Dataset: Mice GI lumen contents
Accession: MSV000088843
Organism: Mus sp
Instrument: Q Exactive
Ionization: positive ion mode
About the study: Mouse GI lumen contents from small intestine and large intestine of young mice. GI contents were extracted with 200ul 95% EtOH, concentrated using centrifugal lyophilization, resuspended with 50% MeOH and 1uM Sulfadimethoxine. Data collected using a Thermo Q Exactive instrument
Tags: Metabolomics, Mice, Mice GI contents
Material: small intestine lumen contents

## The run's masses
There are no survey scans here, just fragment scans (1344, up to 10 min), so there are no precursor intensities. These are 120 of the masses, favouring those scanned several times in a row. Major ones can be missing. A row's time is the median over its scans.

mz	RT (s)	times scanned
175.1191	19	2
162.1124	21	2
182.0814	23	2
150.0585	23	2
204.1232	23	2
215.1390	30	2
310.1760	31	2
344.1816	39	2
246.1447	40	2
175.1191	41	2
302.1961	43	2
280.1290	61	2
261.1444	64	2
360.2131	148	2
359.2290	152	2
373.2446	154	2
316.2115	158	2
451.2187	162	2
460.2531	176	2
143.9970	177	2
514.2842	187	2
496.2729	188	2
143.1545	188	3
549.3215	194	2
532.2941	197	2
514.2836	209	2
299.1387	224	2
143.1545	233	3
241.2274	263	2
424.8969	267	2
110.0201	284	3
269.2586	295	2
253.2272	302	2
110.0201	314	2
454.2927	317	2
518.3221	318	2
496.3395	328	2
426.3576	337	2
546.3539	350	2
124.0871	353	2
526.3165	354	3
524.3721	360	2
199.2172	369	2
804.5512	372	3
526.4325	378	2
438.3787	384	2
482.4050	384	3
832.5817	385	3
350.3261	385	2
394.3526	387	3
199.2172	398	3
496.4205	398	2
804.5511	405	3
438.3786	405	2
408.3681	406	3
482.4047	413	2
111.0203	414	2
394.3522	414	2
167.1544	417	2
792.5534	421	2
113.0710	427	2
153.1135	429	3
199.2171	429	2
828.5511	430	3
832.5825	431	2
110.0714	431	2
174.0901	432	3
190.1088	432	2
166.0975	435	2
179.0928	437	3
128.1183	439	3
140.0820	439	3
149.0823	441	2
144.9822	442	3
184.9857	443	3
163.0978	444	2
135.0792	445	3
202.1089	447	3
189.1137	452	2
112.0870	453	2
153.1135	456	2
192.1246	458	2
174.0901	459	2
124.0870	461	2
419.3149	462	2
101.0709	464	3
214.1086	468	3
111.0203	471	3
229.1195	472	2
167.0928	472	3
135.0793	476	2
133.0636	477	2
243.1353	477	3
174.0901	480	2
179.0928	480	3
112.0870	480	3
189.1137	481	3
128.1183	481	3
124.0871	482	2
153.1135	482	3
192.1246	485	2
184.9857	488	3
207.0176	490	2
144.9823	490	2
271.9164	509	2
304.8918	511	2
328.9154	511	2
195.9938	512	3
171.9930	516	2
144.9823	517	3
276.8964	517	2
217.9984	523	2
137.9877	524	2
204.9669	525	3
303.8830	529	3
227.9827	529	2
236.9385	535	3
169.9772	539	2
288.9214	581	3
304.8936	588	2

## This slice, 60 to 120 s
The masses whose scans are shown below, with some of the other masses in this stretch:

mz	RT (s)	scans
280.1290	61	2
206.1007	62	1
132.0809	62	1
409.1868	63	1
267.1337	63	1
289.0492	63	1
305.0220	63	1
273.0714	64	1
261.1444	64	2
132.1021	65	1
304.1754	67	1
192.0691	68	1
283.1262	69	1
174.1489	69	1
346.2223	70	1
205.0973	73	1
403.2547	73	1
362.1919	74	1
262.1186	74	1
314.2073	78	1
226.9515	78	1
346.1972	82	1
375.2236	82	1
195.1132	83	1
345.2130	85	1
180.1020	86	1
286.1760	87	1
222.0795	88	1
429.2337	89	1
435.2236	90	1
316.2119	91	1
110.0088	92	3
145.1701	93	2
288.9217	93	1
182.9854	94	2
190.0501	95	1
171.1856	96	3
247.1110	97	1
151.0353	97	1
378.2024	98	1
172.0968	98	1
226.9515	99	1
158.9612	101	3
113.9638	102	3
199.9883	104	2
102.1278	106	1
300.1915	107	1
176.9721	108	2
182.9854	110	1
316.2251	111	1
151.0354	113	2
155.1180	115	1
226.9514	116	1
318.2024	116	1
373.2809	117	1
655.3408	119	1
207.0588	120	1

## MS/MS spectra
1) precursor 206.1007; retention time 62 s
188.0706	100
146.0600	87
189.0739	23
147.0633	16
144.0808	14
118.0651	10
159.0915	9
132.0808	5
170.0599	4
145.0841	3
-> [M+H]+ of C11H12N2O2, probably Tryptophan, NC(Cc1c[nH]c2ccccc12)C(=O)O. The selected precursor is its M+1 isotope peak. Confidence 0.79.

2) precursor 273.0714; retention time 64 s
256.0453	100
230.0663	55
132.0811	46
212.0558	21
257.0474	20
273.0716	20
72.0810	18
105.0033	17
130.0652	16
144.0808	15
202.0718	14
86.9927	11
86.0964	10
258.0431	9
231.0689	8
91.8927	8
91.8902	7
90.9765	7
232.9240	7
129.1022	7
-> Assigned ions: 256.0453 C10H10NO7+, 230.0663 C9H12NO6+, 212.0558 C9H10NO5+, 132.0811 C9H10N+, 130.0652 C9H8N+, 72.0810 C4H10N+. Formula only (level 4): C10H12N2O7, [M+H]+.

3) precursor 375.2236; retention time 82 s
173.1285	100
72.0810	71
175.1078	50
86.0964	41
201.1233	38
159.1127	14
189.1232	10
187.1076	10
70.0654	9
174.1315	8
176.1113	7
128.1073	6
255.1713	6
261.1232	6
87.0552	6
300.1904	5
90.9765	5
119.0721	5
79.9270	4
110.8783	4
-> Fragments: 175.1078 C7H15N2O3+, 173.1285 C8H17N2O2+, 86.0964 C5H12N+, 72.0810 C4H10N+. Ion C16H31N4O6+, likely [M+H]+ of C16H30N4O6; structure open. Confidence 0.97.
Ranked candidates for C16H30N4O6 [M+H]+: CCC(C)C(NC(=O)C(N)CO)C(=O)NC(C(=O)NCC(=O)O)C(C)C (in silico), p=7%; CC(C)CC(NC(=O)C(N)CO)C(=O)NC(C(=O)NCC(=O)O)C(C)C (in silico), p=5%; none of these, p=88%

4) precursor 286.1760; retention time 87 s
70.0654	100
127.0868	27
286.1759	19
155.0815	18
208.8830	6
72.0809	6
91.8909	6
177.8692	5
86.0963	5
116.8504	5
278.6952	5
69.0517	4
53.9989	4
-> Ion C13H24N3O4+, likely [M+H]+ of C13H23N3O4; structure open. Confidence 0.96.
Ranked candidates for C13H23N3O4 [M+H]+: Gly-Pro-Ile, CCC(C)C(NC(=O)C1CCCN1C(=O)CN)C(=O)O, p=15%; Gly-Pro-Leu, CC(C)CC(NC(=O)C1CCCN1C(=O)CN)C(=O)O, p=10%; none of these, p=75%

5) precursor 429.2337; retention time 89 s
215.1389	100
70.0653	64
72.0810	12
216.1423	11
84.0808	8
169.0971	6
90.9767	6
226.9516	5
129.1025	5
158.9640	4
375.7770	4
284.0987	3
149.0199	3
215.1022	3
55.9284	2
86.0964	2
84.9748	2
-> Fragments: 215.1389 C10H19N2O3+, 70.0653 C4H8N+. Ion C19H33N4O7+, likely [M+H]+ of C19H32N4O7; structure open. Confidence 0.97. Likely class: Polypeptides.
Ranked candidates for C19H32N4O7 [M+H]+: CC(C)C(N)C(=O)NC(CC(=O)O)C(=O)N1CCCC1C(=O)NC(C(=O)O)C(C)C (in silico), p=22%; none of these, p=78%

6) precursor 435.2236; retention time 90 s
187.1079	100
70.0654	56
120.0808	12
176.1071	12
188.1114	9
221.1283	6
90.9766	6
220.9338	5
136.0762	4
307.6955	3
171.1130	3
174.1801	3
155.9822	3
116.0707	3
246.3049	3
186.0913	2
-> Peaks explained: 221.1283 C12H17N2O2+, 187.1079 C8H15N2O3+, 176.1071 C11H14NO+, 136.0762 C8H10NO+, 120.0808 C8H10N+, 70.0654 C4H8N+. Ion C21H31N4O6+, likely [M+H]+ of C21H30N4O6; structure open. Confidence 0.97.
Ranked candidates for C21H30N4O6 [M+H]+: CC(NC(=O)C1CCCN1C(=O)C(Cc1ccccc1)NC(=O)C(N)C(C)O)C(=O)O (in silico), p=11%; CC(NC(=O)C1CCCN1C(=O)C(NC(=O)C(N)Cc1ccccc1)C(C)O)C(=O)O (in silico), p=5%; none of these, p=84%

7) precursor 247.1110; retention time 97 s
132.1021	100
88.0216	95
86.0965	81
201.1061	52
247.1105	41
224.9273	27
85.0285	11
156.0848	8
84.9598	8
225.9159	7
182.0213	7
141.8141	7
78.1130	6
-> Fragment formulas: 132.1021 C6H14NO2+, 88.0216 C3H6NS+, 86.0965 C5H12N+. Ion C10H19N2O3S+, likely [M+H]+ of C10H18N2O3S; structure open. Confidence 0.98. Likely class: Carboxylic acids and derivatives.
Ranked candidates for C10H18N2O3S [M+H]+: 3-methyl-2-(1,3-thiazolidine-4-carbonylamino)pentanoic acid, CCC(C)C(NC(=O)C1CSCN1)C(=O)O, p=14%; 4-methyl-2-(1,3-thiazolidine-4-carbonylamino)pentanoic acid, CC(C)CC(NC(=O)C1CSCN1)C(=O)O, p=5%; none of these, p=81%

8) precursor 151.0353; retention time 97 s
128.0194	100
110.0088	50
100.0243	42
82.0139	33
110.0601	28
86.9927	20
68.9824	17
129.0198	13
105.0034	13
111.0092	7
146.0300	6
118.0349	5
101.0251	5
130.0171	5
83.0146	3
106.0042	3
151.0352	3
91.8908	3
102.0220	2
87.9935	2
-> Likely magnesium adduct ion: MgC5H7N2O2+. This scan alone may not settle the call. Confidence 0.77.

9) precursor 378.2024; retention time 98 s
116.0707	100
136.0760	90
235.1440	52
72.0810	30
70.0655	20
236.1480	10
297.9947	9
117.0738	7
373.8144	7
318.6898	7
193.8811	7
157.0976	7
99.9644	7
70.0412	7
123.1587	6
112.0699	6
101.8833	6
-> Peaks explained: 136.0760 C8H10NO+, 116.0707 C5H10NO2+. Ion C19H28N3O5+, likely [M+H]+ of C19H27N3O5; structure open. Confidence 0.96.
Ranked candidates for C19H27N3O5 [M+H]+: Val-Tyr-Pro, CC(C)C(N)C(=O)NC(Cc1ccc(O)cc1)C(=O)N1CCCC1C(=O)O, p=27%; Tyr-Val-Pro, CC(C)C(NC(=O)C(N)Cc1ccc(O)cc1)C(=O)N1CCCC1C(=O)O, p=20%; none of these, p=53%

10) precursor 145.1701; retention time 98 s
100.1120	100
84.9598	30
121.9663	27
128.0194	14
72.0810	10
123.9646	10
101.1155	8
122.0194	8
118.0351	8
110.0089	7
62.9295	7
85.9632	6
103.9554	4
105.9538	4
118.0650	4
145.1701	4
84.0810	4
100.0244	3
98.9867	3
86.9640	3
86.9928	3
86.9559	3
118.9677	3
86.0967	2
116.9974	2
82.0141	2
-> Losses from the precursor: C2H7N to 100.1120. Fragment formulas: 100.1120 C6H14N+, 72.0810 C4H10N+. Ion C8H21N2+, likely [M+H]+ of C8H20N2; structure open. Confidence 0.90.
Ranked candidates for C8H20N2 [M+H]+: N,N'-diethylbutane-1,4-diamine, CCNCCCCNCC, p=27%; none of these, p=73%

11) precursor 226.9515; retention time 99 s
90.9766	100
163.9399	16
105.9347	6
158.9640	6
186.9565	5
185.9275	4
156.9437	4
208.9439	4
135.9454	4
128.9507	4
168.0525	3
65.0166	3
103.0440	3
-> Likely salt cluster ion. Confidence 0.80.

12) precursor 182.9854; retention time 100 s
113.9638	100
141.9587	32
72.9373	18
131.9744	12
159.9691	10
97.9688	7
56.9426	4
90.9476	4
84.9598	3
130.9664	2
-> Likely inorganic or metal-containing ion. Confidence 0.80.

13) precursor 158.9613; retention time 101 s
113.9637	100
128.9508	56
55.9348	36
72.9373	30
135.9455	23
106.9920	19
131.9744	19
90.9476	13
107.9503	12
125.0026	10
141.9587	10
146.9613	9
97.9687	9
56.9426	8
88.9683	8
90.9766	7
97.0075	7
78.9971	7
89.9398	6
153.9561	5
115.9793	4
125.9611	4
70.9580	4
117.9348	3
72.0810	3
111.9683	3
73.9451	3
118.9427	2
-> Likely salt cluster ion. Confidence 0.80.

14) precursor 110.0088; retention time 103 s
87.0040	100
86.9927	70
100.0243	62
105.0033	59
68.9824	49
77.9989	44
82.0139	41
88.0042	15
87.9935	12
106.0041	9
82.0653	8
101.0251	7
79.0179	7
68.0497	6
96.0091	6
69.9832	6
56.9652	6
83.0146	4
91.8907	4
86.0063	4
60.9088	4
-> Likely magnesium adduct ion: MgC3H4NO2+. Confidence 0.96.

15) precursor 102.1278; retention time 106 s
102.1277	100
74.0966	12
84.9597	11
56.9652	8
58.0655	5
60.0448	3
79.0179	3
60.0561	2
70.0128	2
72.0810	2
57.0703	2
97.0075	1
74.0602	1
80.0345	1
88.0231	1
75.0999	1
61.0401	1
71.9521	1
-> Losses from the precursor: C2H4 to 74.0966, C2H7N to 57.0703. Assigned ions: 74.0966 C4H12N+, 72.0810 C4H10N+, 58.0655 C3H8N+, 57.0703 C4H9+. Ion C6H16N+, likely [M+H]+ of C6H15N; structure open.

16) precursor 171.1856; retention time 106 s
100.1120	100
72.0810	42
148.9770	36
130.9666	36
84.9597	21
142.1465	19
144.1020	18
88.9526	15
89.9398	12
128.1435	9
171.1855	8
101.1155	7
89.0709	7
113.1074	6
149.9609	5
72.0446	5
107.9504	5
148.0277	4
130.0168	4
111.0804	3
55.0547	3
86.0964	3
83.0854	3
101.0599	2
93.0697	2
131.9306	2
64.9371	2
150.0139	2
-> Fragment formulas: 128.1435 C8H18N+, 113.1074 C6H13N2+, 100.1120 C6H14N+, 72.0810 C4H10N+. Ion C10H23N2+, likely [M+H]+ of C10H22N2; structure open. Confidence 0.82.

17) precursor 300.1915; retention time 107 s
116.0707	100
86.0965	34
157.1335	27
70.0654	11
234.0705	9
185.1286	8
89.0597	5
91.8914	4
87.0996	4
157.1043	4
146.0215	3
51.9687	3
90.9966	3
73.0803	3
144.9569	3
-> Peaks explained: 157.1335 C8H17N2O+, 116.0707 C5H10NO2+, 86.0965 C5H12N+. Ion C14H26N3O4+, likely [M+H]+ of C14H25N3O4; structure open. Confidence 0.98.
Ranked candidates for C14H25N3O4 [M+H]+: Ala-Ile-Pro, CCC(C)C(NC(=O)C(C)N)C(=O)N1CCCC1C(=O)O, p=11%; Ala-Leu-Pro, CC(C)CC(NC(=O)C(C)N)C(=O)N1CCCC1C(=O)O, p=9%; none of these, p=80%

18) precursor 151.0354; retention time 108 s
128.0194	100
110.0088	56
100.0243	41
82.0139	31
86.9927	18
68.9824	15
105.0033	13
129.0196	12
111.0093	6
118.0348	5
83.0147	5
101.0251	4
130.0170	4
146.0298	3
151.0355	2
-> Likely magnesium adduct ion: MgC5H7N2O2+. Confidence 0.79.

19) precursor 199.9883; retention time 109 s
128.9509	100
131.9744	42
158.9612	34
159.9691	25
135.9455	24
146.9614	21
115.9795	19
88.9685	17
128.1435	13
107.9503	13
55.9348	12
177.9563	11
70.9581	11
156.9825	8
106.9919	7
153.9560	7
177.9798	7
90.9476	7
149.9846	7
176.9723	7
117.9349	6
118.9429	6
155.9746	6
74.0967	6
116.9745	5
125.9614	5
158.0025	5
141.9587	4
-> Likely inorganic or metal-containing ion. Confidence 0.80.

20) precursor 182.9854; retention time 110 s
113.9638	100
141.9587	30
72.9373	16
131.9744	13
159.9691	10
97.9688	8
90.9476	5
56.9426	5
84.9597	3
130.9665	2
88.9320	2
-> Likely inorganic or metal-containing ion. Confidence 0.80.

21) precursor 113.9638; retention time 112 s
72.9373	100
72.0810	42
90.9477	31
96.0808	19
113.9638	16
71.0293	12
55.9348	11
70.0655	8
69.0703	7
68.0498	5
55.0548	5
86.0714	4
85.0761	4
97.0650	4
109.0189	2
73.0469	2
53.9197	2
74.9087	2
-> Likely iron adduct ion: FeC2H4NO+. Confidence 0.97.

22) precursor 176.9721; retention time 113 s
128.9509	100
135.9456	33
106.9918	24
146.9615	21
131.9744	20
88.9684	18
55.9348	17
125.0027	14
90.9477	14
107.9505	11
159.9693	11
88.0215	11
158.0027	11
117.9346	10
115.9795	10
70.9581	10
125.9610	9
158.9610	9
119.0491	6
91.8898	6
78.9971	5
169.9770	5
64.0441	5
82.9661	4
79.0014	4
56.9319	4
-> Likely inorganic or metal-containing ion. Confidence 0.80.

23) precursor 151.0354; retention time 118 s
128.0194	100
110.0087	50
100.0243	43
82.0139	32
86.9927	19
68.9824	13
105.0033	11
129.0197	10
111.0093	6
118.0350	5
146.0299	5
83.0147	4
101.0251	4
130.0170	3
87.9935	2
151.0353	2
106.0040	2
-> Likely magnesium adduct ion: MgC5H7N2O2+. Confidence 0.79.

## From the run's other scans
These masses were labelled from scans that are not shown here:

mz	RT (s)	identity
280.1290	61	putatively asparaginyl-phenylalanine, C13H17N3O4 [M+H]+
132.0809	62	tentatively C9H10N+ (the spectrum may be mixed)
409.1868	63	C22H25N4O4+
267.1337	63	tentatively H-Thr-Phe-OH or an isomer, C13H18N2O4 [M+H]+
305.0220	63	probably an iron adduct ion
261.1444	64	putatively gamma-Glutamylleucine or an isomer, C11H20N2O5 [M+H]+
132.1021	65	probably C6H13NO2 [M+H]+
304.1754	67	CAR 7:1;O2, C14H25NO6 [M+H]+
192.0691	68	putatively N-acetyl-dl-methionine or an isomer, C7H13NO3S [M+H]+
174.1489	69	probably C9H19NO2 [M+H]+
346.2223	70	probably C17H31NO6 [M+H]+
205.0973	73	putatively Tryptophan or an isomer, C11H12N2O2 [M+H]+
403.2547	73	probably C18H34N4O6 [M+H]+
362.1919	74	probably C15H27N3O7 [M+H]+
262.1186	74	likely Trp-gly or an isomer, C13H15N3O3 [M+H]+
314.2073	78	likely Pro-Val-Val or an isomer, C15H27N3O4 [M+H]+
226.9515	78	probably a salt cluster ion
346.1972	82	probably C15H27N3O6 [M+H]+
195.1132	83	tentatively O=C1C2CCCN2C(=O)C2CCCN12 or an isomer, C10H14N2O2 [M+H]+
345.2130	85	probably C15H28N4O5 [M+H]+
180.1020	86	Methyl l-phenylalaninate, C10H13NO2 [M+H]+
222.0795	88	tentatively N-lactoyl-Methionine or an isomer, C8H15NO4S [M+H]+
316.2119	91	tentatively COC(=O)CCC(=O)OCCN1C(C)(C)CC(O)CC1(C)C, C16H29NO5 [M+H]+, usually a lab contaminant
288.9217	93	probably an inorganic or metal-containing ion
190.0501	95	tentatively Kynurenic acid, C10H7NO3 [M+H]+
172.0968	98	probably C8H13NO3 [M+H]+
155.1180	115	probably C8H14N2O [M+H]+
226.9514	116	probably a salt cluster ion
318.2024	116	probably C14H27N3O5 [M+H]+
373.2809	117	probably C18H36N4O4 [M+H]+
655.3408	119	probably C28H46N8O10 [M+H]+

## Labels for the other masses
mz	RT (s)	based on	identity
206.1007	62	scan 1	perhaps an isotope peak of C11H13N2O2+
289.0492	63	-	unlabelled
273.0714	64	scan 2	probably C10H12N2O7 [M+H]+
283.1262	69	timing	probably [M+Na]+ of the molecule that gives 261.1444 (putatively gamma-Glutamylleucine or an isomer)
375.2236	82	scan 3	probably C16H30N4O6 [M+H]+
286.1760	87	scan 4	probably C13H23N3O4 [M+H]+
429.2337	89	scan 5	probably C19H32N4O7 [M+H]+
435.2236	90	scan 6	probably C21H30N4O6 [M+H]+
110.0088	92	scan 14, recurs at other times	probably a magnesium adduct ion (perhaps background, or a peak's tail)
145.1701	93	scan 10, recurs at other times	probably C8H20N2 [M+H]+ (perhaps background, or a peak's tail)
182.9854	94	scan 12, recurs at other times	probably an inorganic or metal-containing ion (perhaps background, or a peak's tail)
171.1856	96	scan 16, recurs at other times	probably C10H22N2 [M+H]+ (perhaps background, or a peak's tail)
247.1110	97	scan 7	probably C10H18N2O3S [M+H]+
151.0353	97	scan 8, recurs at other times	probably a magnesium adduct ion (perhaps background, or a peak's tail)
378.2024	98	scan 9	probably C19H27N3O5 [M+H]+
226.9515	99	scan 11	probably a salt cluster ion
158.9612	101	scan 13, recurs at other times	probably a salt cluster ion (perhaps background, or a peak's tail)
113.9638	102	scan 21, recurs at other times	probably an iron adduct ion (perhaps background, or a peak's tail)
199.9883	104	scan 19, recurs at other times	probably an inorganic or metal-containing ion (perhaps background, or a peak's tail)
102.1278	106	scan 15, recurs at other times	probably C6H15N [M+H]+ (perhaps background, or a peak's tail)
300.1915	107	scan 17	probably C14H25N3O4 [M+H]+
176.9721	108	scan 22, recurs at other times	probably an inorganic or metal-containing ion (perhaps background, or a peak's tail)
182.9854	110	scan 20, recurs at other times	probably an inorganic or metal-containing ion (perhaps background, or a peak's tail)
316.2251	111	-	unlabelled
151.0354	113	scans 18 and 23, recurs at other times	probably a magnesium adduct ion (perhaps background, or a peak's tail)
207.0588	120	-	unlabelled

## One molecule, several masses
- At 64 s, 2 masses probably come from one molecule, putatively gamma-Glutamylleucine or an isomer (C11H20N2O5): 261.1444 [M+H]+ and 283.1262 [M+Na]+.